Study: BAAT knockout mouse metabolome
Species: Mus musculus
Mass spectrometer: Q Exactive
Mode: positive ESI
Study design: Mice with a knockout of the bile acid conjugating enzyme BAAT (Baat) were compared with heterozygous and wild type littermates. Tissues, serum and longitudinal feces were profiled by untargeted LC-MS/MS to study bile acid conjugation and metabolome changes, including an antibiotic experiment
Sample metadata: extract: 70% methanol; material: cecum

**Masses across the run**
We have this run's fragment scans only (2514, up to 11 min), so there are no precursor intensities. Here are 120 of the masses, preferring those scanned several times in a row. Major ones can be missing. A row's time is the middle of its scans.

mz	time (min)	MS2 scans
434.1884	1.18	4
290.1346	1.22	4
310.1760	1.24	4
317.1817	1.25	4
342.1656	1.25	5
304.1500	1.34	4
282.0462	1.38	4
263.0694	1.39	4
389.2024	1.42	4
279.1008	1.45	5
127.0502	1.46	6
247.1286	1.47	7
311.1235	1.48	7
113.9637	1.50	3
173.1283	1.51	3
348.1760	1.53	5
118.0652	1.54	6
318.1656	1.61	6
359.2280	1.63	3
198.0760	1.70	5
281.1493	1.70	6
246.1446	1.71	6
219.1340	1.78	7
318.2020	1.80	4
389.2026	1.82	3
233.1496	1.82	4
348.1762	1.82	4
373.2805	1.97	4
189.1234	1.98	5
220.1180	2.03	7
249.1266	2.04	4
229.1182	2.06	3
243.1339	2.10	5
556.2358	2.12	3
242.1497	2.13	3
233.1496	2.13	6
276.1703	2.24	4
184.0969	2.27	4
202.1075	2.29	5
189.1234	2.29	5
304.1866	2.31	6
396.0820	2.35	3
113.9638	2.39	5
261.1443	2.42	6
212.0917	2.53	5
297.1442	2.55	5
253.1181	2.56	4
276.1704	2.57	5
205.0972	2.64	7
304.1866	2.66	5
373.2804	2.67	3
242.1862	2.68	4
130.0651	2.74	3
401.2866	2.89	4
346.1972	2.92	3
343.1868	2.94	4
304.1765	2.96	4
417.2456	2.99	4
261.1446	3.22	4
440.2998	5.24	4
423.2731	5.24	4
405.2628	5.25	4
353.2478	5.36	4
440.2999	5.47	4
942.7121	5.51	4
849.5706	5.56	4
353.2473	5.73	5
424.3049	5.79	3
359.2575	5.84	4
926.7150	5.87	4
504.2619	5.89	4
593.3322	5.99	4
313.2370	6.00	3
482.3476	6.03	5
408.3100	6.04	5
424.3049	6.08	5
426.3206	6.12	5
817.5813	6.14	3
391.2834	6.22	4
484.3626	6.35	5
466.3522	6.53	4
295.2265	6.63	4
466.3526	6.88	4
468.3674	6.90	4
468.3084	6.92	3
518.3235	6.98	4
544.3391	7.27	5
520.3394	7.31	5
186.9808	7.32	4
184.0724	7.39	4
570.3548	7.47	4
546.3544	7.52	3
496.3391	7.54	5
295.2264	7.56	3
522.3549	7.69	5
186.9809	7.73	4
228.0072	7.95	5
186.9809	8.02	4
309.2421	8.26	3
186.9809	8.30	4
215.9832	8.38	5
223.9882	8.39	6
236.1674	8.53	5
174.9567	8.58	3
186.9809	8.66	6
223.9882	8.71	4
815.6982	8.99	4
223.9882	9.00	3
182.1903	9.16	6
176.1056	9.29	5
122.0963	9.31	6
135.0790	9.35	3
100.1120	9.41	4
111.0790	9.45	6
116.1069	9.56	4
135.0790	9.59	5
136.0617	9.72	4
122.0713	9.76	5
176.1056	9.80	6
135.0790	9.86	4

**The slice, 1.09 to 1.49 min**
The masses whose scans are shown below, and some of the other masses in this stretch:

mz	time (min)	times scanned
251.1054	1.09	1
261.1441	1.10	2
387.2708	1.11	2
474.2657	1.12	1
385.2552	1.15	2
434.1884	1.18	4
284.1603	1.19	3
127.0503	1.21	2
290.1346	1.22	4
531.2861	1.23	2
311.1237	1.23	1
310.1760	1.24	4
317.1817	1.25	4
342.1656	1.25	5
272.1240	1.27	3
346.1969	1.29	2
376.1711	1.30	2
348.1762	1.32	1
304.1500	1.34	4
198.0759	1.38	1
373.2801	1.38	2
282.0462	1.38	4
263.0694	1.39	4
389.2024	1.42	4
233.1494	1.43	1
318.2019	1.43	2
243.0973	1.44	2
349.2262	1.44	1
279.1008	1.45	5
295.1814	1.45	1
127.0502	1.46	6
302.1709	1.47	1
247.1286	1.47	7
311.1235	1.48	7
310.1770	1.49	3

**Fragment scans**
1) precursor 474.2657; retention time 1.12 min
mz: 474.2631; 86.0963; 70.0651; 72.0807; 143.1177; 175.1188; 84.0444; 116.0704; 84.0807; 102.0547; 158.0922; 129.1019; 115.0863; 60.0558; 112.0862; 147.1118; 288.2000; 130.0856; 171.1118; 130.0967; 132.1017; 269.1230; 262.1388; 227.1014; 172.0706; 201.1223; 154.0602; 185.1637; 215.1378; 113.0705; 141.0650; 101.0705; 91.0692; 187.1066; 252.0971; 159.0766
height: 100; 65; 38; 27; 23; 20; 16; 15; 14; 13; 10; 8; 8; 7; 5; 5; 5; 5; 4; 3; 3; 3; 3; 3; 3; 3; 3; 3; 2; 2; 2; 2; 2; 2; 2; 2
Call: Formula candidates: C19H36N7O7+, score 0.09. Fragments with one fitting formula: 158.0922 C6H12N3O2+, 143.1177 C7H15N2O+, 129.1019 C6H13N2O+, 116.0704 C5H10NO2+, 115.0863 C5H11N2O+, 102.0547 C4H8NO2+, 86.0963 C5H12N+, 84.0807 C5H10N+, 84.0444 C4H6NO+, 72.0807 C4H10N+, 70.0651 C4H8N+. Possible markers: 86.0963 (leucine or isoleucine immonium), 84.0807 (lysine or pipecolate immonium), 84.0444 (glutamate or glutamine fragment).

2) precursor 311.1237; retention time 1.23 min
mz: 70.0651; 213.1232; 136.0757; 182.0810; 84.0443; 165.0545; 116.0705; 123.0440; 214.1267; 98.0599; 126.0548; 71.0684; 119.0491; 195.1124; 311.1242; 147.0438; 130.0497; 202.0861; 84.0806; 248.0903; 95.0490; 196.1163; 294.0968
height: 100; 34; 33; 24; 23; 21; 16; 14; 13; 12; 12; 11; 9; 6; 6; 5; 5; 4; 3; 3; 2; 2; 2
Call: Best structure, with high confidence: Glutamyltyrosine, NC(CCC(=O)NC(Cc1ccc(O)cc1)C(=O)O)C(=O)O (C14H18N2O6, [M+H]+). Class: Carboxylic acids and derivatives.
Candidates for C14H18N2O6 [M+H]+, with the chance of each:
Glutamyltyrosine, NC(CCC(=O)NC(Cc1ccc(O)cc1)C(=O)O)C(=O)O, p=0.95
none of these, p=0.05
Fragment ions:
70.0651 = C4H8N+
84.0443 = C4H6NO+
98.0599 = C5H8NO+
116.0705 = C5H10NO2+
119.0491 = C8H7O+
123.0440 = C7H7O2+
126.0548 = C6H8NO2+
130.0497 = C5H8NO3+
136.0757 = C8H10NO+ tyrosine immonium
147.0438 = C9H7O2+
165.0545 = C9H9O3+
182.0810 = C9H12NO3+
195.1124 = C10H15N2O2+
202.0861 = C12H12NO2+
213.1232 = C10H17N2O3+
311.1242 = precursor

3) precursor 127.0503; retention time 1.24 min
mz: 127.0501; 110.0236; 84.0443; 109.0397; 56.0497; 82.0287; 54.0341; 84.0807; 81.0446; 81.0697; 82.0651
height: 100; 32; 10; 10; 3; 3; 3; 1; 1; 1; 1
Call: [M+H]+, C5H6N2O2, Cc1cnc(O)nc1O, Thymine [level 2] Stereochemistry is not determined. Compound class: Diazines.
Fragment ions:
54.0341 = C3H4N+
56.0497 = C3H6N+
81.0446 = C4H5N2+
82.0287 = C4H4NO+
84.0443 = C4H6NO+
109.0397 = C5H5N2O+
110.0236 = C5H4NO2+
127.0501 = precursor

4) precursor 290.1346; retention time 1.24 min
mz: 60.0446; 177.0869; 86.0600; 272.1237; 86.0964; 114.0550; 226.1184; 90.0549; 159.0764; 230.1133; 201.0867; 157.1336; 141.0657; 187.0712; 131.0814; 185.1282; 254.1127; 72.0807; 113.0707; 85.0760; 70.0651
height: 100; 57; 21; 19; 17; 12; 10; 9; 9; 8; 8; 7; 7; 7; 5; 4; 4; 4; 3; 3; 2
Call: C11H20N3O6+; most likely C11H19N3O6 as [M+H]+. No structure assigned. Class: Polypeptides.
Candidates for C11H19N3O6 [M+H]+, with the chance of each:
CC(=O)NC(C)C(=O)NC(CO)C(=O)NC(C)C(=O)O (in silico), p=0.22
none of these, p=0.78
Fragment ions:
60.0446 = C2H6NO+
86.0600 = C4H8NO+
86.0964 = C5H12N+
90.0549 = C3H8NO2+
114.0550 = C5H8NO2+
131.0814 = C5H11N2O2+
141.0657 = C6H9N2O2+
157.1336 = C8H17N2O+
159.0764 = C6H11N2O3+
177.0869 = C6H13N2O4+
185.1282 = C9H17N2O2+
187.0712 = C7H11N2O4+
201.0867 = C8H13N2O4+
226.1184 = C10H16N3O3+
230.1133 = C9H16N3O4+
272.1237 = C11H18N3O5+

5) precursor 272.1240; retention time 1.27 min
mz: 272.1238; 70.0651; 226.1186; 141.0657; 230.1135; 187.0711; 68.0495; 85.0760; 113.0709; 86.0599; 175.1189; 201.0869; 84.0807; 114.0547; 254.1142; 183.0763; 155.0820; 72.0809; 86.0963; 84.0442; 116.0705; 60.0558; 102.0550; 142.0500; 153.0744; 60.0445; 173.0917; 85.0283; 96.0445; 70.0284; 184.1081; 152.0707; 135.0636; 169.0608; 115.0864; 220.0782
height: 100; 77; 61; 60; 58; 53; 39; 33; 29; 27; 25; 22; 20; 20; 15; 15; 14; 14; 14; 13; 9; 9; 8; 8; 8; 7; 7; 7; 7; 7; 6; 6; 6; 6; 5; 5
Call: Comes out with scan 4, and the two masses fit one molecule, C11H19N3O6, as [M+H]+ there and [M+H-H2O]+ here. That would make the ion C11H18N3O5+.
Fragment ions:
60.0445 = C2H6NO+
68.0495 = C4H6N+
70.0284 = C3H4NO+
70.0651 = C4H8N+
72.0809 = C4H10N+
84.0442 = C4H6NO+
84.0807 = C5H10N+
85.0283 = C4H5O2+
85.0760 = C4H9N2+
86.0599 = C4H8NO+
86.0963 = C5H12N+
96.0445 = C5H6NO+
102.0550 = C4H8NO2+
113.0709 = C5H9N2O+
114.0547 = C5H8NO2+
115.0864 = C5H11N2O+
116.0705 = C5H10NO2+
141.0657 = C6H9N2O2+
142.0500 = C6H8NO3+
152.0707 = C8H10NO2+
155.0820 = C7H11N2O2+
169.0608 = C7H9N2O3+
173.0917 = C7H13N2O3+
183.0763 = C8H11N2O3+
184.1081 = C8H14N3O2+
187.0711 = C7H11N2O4+
201.0869 = C8H13N2O4+
226.1186 = C10H16N3O3+
230.1135 = C9H16N3O4+
254.1142 = C11H16N3O4+
272.1238 = precursor

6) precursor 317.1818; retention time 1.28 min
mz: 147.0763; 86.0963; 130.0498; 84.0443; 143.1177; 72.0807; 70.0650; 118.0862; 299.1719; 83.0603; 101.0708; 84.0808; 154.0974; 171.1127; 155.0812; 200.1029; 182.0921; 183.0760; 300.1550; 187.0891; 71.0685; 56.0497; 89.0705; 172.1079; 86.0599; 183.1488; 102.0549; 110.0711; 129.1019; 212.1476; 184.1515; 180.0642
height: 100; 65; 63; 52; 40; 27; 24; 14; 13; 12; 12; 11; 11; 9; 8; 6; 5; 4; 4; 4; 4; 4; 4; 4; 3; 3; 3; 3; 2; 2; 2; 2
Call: C13H25N4O5+; most likely C13H24N4O5 as [M+H]+. No structure assigned.
Candidates for C13H24N4O5 [M+H]+, with the chance of each:
Gly-Leu-Gln, CC(C)CC(NC(=O)CN)C(=O)NC(CCC(N)=O)C(=O)O, p=0.17
Gly-Ile-Gln, CCC(C)C(NC(=O)CN)C(=O)NC(CCC(N)=O)C(=O)O, p=0.12
none of these, p=0.71
Fragment ions:
70.0650 = C4H8N+
72.0807 = C4H10N+
83.0603 = C4H7N2+
84.0443 = C4H6NO+
84.0808 = C5H10N+
86.0963 = C5H12N+
101.0708 = C4H9N2O+
118.0862 = C5H12NO2+
130.0498 = C5H8NO3+
143.1177 = C7H15N2O+
147.0763 = C5H11N2O3+
154.0974 = C7H12N3O+
155.0812 = C7H11N2O2+
171.1127 = C8H15N2O2+
182.0921 = C8H12N3O2+
183.0760 = C8H11N2O3+
200.1029 = C8H14N3O3+
299.1719 = C13H23N4O4+
300.1550 = C13H22N3O5+

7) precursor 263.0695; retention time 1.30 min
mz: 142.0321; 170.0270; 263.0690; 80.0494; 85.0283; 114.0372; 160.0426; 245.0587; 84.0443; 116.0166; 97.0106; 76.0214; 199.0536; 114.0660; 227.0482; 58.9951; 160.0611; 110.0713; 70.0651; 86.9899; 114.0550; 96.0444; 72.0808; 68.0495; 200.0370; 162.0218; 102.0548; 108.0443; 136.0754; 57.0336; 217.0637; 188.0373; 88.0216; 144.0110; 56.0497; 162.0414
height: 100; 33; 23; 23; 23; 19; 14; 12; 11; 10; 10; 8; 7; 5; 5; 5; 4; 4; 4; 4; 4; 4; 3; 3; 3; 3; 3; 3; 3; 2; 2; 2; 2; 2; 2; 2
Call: Composition C9H15N2O5S+; not identified further. Class: Carboxylic acids and derivatives.
Candidates for C9H16N2O6S [M+H-H2O]+, with the chance of each:
O=C(O)CCC(O)NC(CS)C(=O)NCC(=O)O (in silico), p=0.16
none of these, p=0.84
Fragment ions:
58.9951 = C2H3S+
76.0214 = C2H6NS+
80.0494 = C5H6N+
84.0443 = C4H6NO+
85.0283 = C4H5O2+
97.0106 = C5H5S+
114.0372 = C5H8NS+
116.0166 = C4H6NOS+
142.0321 = C6H8NOS+
160.0426 = C6H10NO2S+
160.0611 = C6H10NO4+
170.0270 = C7H8NO2S+
199.0536 = C8H11N2O2S+
227.0482 = C9H11N2O3S+
245.0587 = C9H13N2O4S+
263.0690 = precursor

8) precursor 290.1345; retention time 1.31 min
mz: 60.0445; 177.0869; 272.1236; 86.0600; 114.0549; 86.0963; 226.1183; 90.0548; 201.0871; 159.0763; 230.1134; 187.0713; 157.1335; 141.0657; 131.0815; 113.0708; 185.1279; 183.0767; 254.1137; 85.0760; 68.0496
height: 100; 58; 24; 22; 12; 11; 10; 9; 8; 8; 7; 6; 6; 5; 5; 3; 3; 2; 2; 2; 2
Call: C11H20N3O6+; most likely C11H19N3O6 as [M+H]+. No structure assigned. Class: Polypeptides.
Candidates for C11H19N3O6 [M+H]+, with the chance of each:
CC(=O)NC(C)C(=O)NC(CO)C(=O)NC(C)C(=O)O (in silico), p=0.22
none of these, p=0.78
Fragment ions:
60.0445 = C2H6NO+
86.0600 = C4H8NO+
86.0963 = C5H12N+
90.0548 = C3H8NO2+
114.0549 = C5H8NO2+
131.0815 = C5H11N2O2+
141.0657 = C6H9N2O2+
157.1335 = C8H17N2O+
159.0763 = C6H11N2O3+
177.0869 = C6H13N2O4+
187.0713 = C7H11N2O4+
201.0871 = C8H13N2O4+
226.1183 = C10H16N3O3+
230.1134 = C9H16N3O4+
272.1236 = C11H18N3O5+

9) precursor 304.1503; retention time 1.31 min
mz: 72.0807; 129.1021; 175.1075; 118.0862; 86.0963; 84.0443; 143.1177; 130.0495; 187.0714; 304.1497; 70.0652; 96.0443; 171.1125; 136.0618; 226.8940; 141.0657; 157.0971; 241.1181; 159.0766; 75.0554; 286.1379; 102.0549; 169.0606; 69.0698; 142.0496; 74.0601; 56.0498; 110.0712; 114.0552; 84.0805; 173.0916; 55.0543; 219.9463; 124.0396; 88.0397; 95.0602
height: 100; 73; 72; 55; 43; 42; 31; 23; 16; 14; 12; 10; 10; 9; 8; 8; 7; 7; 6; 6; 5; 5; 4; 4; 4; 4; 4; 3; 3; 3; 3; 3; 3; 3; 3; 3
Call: C12H22N3O6+; most likely C12H21N3O6 as [M+H]+. No structure assigned. Class: Carboxylic acids and derivatives.
Candidates for C12H21N3O6 [M+H]+, with the chance of each:
CC(C)C(NC(=O)CNC(=O)CCC(N)C(=O)O)C(=O)O (in silico), p=0.18
Glu-Gly-Val, CC(C)C(NC(=O)CNC(=O)C(N)CCC(=O)O)C(=O)O, p=0.05
none of these, p=0.77
Fragment ions:
69.0698 = C5H9+
70.0652 = C4H8N+
72.0807 = C4H10N+
75.0554 = C2H7N2O+
84.0443 = C4H6NO+
86.0963 = C5H12N+
96.0443 = C5H6NO+
102.0549 = C4H8NO2+
118.0862 = C5H12NO2+
129.1021 = C6H13N2O+
130.0495 = C5H8NO3+
141.0657 = C6H9N2O2+
143.1177 = C7H15N2O+
157.0971 = C7H13N2O2+
159.0766 = C6H11N2O3+
169.0606 = C7H9N2O3+
171.1125 = C8H15N2O2+
175.1075 = C7H15N2O3+
187.0714 = C7H11N2O4+
241.1181 = C11H17N2O4+
304.1497 = precursor

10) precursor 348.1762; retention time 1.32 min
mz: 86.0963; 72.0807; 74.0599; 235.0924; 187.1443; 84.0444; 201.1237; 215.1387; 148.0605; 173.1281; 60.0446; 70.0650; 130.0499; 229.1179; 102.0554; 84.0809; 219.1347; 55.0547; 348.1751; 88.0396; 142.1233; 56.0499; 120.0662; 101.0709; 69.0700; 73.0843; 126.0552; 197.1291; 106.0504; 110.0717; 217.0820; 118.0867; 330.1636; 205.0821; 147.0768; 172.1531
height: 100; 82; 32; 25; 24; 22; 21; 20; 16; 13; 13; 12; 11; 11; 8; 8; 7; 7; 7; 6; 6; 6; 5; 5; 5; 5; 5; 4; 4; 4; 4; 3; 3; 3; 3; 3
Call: C14H26N3O7+; most likely C14H25N3O7 as [M+H]+. No structure assigned. Class: Polypeptides.
Candidates for C14H25N3O7 [M+H]+, with the chance of each:
Ile-Thr-Asp, CCC(C)C(N)C(=O)NC(C(=O)NC(CC(=O)O)C(=O)O)C(C)O, p=0.10
Leu-Thr-Asp, CC(C)CC(N)C(=O)NC(C(=O)NC(CC(=O)O)C(=O)O)C(C)O, p=0.07
none of these, p=0.83
Fragment ions:
55.0547 = C4H7+
56.0499 = C3H6N+
60.0446 = C2H6NO+
69.0700 = C5H9+
70.0650 = C4H8N+
72.0807 = C4H10N+
74.0599 = C3H8NO+
84.0444 = C4H6NO+
84.0809 = C5H10N+
86.0963 = C5H12N+
88.0396 = C3H6NO2+
101.0709 = C4H9N2O+
102.0554 = C4H8NO2+
120.0662 = C4H10NO3+
126.0552 = C6H8NO2+
130.0499 = C5H8NO3+
142.1233 = C8H16NO+
148.0605 = C5H10NO4+
173.1281 = C8H17N2O2+
187.1443 = C9H19N2O2+
197.1291 = C10H17N2O2+
201.1237 = C9H17N2O3+
215.1387 = C10H19N2O3+
219.1347 = C9H19N2O4+
229.1179 = C10H17N2O4+
235.0924 = C8H15N2O6+
348.1751 = precursor

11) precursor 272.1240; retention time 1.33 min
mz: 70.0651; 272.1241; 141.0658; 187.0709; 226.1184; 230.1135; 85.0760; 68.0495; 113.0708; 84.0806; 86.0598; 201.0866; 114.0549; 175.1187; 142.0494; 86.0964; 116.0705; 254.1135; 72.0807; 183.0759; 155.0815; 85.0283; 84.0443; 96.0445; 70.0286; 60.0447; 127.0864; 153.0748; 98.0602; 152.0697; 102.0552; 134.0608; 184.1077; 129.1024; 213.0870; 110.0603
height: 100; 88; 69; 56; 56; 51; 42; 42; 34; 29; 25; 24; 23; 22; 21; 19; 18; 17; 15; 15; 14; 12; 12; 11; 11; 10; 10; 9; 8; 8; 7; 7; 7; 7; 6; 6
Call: Appears at about the same time as scan 4, and the two masses fit one molecule, C11H19N3O6, as [M+H]+ there and [M+H-H2O]+ here. The ion is then C11H18N3O5+.
Fragment ions:
60.0447 = C2H6NO+
68.0495 = C4H6N+
70.0286 = C3H4NO+
70.0651 = C4H8N+
72.0807 = C4H10N+
84.0443 = C4H6NO+
84.0806 = C5H10N+
85.0283 = C4H5O2+
85.0760 = C4H9N2+
86.0598 = C4H8NO+
86.0964 = C5H12N+
96.0445 = C5H6NO+
98.0602 = C5H8NO+
102.0552 = C4H8NO2+
110.0603 = C6H8NO+
113.0708 = C5H9N2O+
114.0549 = C5H8NO2+
116.0705 = C5H10NO2+
127.0864 = C6H11N2O+
129.1024 = C6H13N2O+
134.0608 = C8H8NO+
141.0658 = C6H9N2O2+
142.0494 = C6H8NO3+
152.0697 = C8H10NO2+
153.0748 = C5H13O5+
155.0815 = C7H11N2O2+
183.0759 = C8H11N2O3+
184.1077 = C8H14N3O2+
187.0709 = C7H11N2O4+
201.0866 = C8H13N2O4+
213.0870 = C9H13N2O4+
226.1184 = C10H16N3O3+
230.1135 = C9H16N3O4+
254.1135 = C11H16N3O4+
272.1241 = precursor

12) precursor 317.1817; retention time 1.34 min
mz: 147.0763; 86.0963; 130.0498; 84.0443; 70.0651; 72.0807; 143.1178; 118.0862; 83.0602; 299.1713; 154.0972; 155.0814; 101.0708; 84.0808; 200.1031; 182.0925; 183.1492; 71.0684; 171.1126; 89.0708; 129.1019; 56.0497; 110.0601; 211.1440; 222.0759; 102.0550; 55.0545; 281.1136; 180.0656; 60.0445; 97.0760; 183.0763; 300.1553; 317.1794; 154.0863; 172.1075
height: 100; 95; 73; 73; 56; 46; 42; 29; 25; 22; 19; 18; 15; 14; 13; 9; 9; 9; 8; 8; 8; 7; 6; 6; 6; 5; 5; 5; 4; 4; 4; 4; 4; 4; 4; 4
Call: C13H25N4O5+; most likely C13H24N4O5 as [M+H]+. No structure assigned.
Candidates for C13H24N4O5 [M+H]+, with the chance of each:
Gly-Leu-Gln, CC(C)CC(NC(=O)CN)C(=O)NC(CCC(N)=O)C(=O)O, p=0.16
Gly-Ile-Gln, CCC(C)C(NC(=O)CN)C(=O)NC(CCC(N)=O)C(=O)O, p=0.12
none of these, p=0.72
Fragment ions:
55.0545 = C4H7+
56.0497 = C3H6N+
60.0445 = C2H6NO+
70.0651 = C4H8N+
72.0807 = C4H10N+
83.0602 = C4H7N2+
84.0443 = C4H6NO+
84.0808 = C5H10N+
86.0963 = C5H12N+
89.0708 = C3H9N2O+
101.0708 = C4H9N2O+
102.0550 = C4H8NO2+
110.0601 = C6H8NO+
118.0862 = C5H12NO2+
129.1019 = C6H13N2O+
130.0498 = C5H8NO3+
143.1178 = C7H15N2O+
147.0763 = C5H11N2O3+
154.0972 = C7H12N3O+
155.0814 = C7H11N2O2+
171.1126 = C8H15N2O2+
182.0925 = C8H12N3O2+
183.1492 = C10H19N2O+
200.1031 = C8H14N3O3+
211.1440 = C11H19N2O2+
299.1713 = C13H23N4O4+
317.1794 = precursor

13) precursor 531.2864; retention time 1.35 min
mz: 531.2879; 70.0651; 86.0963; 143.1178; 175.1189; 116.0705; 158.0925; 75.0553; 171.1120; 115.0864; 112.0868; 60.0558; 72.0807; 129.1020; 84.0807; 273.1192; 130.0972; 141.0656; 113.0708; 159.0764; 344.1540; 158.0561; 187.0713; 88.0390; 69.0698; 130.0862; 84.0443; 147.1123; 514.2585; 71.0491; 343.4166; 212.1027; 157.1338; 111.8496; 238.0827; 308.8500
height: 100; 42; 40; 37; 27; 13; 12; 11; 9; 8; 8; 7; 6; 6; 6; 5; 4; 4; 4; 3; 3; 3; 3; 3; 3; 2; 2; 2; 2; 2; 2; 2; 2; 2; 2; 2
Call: C21H39N8O8+ fits the precursor's mass; [M+H]+ of C21H38N8O8. Structure not assigned.
Fragment ions:
69.0698 = C5H9+
70.0651 = C4H8N+
71.0491 = C4H7O+
72.0807 = C4H10N+
75.0553 = C2H7N2O+
84.0443 = C4H6NO+
84.0807 = C5H10N+
86.0963 = C5H12N+
88.0390 = C3H6NO2+
112.0868 = C5H10N3+
113.0708 = C5H9N2O+
115.0864 = C5H11N2O+
116.0705 = C5H10NO2+
129.1020 = C6H13N2O+
130.0862 = C6H12NO2+
130.0972 = C5H12N3O+
141.0656 = C6H9N2O2+
143.1178 = C7H15N2O+
147.1123 = C6H15N2O2+
158.0561 = C5H8N3O3+
158.0925 = C6H12N3O2+
159.0764 = C6H11N2O3+
171.1120 = C8H15N2O2+
175.1189 = C6H15N4O2+
187.0713 = C7H11N2O4+
273.1192 = C10H17N4O5+
531.2879 = precursor

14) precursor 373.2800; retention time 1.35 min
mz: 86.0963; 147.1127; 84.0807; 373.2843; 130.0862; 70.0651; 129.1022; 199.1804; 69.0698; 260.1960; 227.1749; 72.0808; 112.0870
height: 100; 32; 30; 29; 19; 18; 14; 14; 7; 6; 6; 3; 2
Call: Level 2: isoleucylisoleucyllysine | C18H36N4O4 | [M+H]+ | CCC(C)C(N)C(=O)NC(C(=O)NC(CCCCN)C(=O)O)C(C)CC Isomers are not excluded. Class: Organic Polymers > Polypeptides.
Fragment ions:
70.0651 = C4H8N+
72.0808 = C4H10N+
84.0807 = C5H10N+
86.0963 = C5H12N+
129.1022 = C6H13N2O+
130.0862 = C6H12NO2+
147.1127 = C6H15N2O2+
199.1804 = C11H23N2O+
227.1749 = C12H23N2O2+
260.1960 = C12H26N3O3+
373.2843 = precursor

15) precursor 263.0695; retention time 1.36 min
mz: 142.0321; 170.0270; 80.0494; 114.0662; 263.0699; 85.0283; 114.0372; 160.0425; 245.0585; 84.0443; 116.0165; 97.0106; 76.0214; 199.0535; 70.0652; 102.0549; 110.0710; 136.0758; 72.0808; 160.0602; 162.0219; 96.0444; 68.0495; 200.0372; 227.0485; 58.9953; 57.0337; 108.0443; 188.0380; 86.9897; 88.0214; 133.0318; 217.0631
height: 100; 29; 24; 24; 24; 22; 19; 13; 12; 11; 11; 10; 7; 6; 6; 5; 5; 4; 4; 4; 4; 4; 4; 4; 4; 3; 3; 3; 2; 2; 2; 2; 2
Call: Composition C9H15N2O5S+; not identified further. Class: Carboxylic acids and derivatives.
Candidates for C9H16N2O6S [M+H-H2O]+, with the chance of each:
O=C(O)CCC(O)NC(CS)C(=O)NCC(=O)O (in silico), p=0.16
none of these, p=0.84
Fragment ions:
70.0652 = C4H8N+
72.0808 = C4H10N+
76.0214 = C2H6NS+
80.0494 = C5H6N+
84.0443 = C4H6NO+
85.0283 = C4H5O2+
96.0444 = C5H6NO+
97.0106 = C5H5S+
102.0549 = C4H8NO2+
114.0372 = C5H8NS+
116.0165 = C4H6NOS+
136.0758 = C8H10NO+
142.0321 = C6H8NOS+
160.0425 = C6H10NO2S+
160.0602 = C6H10NO4+
162.0219 = C5H8NO3S+
170.0270 = C7H8NO2S+
199.0535 = C8H11N2O2S+
245.0585 = C9H13N2O4S+
263.0699 = precursor

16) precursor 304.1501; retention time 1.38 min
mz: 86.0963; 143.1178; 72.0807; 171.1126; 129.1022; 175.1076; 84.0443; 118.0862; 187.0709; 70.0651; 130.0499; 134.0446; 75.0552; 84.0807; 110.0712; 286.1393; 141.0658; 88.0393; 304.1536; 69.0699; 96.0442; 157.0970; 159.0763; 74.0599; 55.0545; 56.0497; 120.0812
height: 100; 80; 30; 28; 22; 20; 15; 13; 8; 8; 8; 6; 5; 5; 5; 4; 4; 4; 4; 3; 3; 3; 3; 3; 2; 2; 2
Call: C12H22N3O6+; most likely C12H21N3O6 as [M+H]+. No structure assigned.
Candidates for C12H21N3O6 [M+H]+, with the chance of each:
Gly-Ile-Asp, CCC(C)C(NC(=O)CN)C(=O)NC(CC(=O)O)C(=O)O, p=0.25
Gly-Leu-Asp, CC(C)CC(NC(=O)CN)C(=O)NC(CC(=O)O)C(=O)O, p=0.08
none of these, p=0.67
Fragment ions:
70.0651 = C4H8N+
72.0807 = C4H10N+
75.0552 = C2H7N2O+
84.0443 = C4H6NO+
84.0807 = C5H10N+
86.0963 = C5H12N+
110.0712 = C5H8N3+
118.0862 = C5H12NO2+
129.1022 = C6H13N2O+
130.0499 = C5H8NO3+
134.0446 = C4H8NO4+
143.1178 = C7H15N2O+
171.1126 = C8H15N2O2+
175.1076 = C7H15N2O3+
187.0709 = C7H11N2O4+
286.1393 = C12H20N3O5+
304.1536 = precursor

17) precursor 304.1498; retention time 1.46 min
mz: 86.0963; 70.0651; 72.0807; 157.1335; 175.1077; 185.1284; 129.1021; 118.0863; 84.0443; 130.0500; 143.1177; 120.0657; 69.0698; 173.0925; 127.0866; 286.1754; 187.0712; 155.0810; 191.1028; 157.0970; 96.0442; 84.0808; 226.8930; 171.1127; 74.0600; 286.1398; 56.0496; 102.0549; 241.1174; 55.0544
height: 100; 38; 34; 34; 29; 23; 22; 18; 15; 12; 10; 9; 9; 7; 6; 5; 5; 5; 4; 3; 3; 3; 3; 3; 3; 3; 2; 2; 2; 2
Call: C12H22N3O6+; most likely C12H21N3O6 as [M+H]+. No structure assigned.
Fragment ions:
69.0698 = C5H9+
70.0651 = C4H8N+
72.0807 = C4H10N+
84.0443 = C4H6NO+
86.0963 = C5H12N+
118.0863 = C5H12NO2+
120.0657 = C4H10NO3+
127.0866 = C6H11N2O+
129.1021 = C6H13N2O+
130.0500 = C5H8NO3+
143.1177 = C7H15N2O+
155.0810 = C7H11N2O2+
157.1335 = C8H17N2O+
173.0925 = C7H13N2O3+
175.1077 = C7H15N2O3+
185.1284 = C9H17N2O2+
187.0712 = C7H11N2O4+
191.1028 = C7H15N2O4+

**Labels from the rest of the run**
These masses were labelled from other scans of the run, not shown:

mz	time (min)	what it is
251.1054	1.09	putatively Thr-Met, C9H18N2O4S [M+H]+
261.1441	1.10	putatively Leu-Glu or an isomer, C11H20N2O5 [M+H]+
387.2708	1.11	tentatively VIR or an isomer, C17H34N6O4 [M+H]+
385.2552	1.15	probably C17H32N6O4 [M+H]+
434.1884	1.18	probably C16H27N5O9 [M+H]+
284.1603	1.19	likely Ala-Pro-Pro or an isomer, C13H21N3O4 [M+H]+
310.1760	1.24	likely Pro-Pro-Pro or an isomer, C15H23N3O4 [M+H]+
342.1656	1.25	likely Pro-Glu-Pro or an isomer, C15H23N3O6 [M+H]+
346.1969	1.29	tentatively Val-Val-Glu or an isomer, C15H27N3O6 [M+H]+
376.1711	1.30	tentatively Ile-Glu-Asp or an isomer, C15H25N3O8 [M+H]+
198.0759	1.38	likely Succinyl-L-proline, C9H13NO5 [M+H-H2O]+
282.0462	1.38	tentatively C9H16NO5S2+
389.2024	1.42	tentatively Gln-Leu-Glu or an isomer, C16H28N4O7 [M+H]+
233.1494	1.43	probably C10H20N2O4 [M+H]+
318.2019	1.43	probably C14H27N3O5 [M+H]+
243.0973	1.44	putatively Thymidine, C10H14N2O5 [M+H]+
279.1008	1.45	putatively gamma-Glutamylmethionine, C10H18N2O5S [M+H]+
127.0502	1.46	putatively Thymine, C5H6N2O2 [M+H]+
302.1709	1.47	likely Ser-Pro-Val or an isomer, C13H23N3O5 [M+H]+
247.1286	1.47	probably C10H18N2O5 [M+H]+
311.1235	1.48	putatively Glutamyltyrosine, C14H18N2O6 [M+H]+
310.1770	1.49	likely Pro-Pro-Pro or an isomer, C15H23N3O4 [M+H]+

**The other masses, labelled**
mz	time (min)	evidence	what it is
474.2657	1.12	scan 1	unknown
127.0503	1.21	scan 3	putatively Thymine, C5H6N2O2 [M+H]+
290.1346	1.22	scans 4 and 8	probably C11H19N3O6 [M+H]+
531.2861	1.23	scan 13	probably C21H38N8O8 [M+H]+
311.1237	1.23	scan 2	Glutamyltyrosine, C14H18N2O6 [M+H]+
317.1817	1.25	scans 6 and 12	probably C13H24N4O5 [M+H]+
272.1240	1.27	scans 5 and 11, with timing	probably [M+H-H2O]+ of the molecule that gives 290.1346 (C11H19N3O6)
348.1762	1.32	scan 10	probably C14H25N3O7 [M+H]+
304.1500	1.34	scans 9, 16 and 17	probably C12H21N3O6 [M+H]+
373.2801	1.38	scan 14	putatively isoleucylisoleucyllysine or an isomer, C18H36N4O4 [M+H]+
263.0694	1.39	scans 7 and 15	C9H15N2O5S+
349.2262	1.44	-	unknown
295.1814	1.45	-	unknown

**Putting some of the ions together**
- At 1.22 min, 2 masses probably come from one molecule, C11H19N3O6: 290.1346 [M+H]+ and 272.1240 [M+H-H2O]+.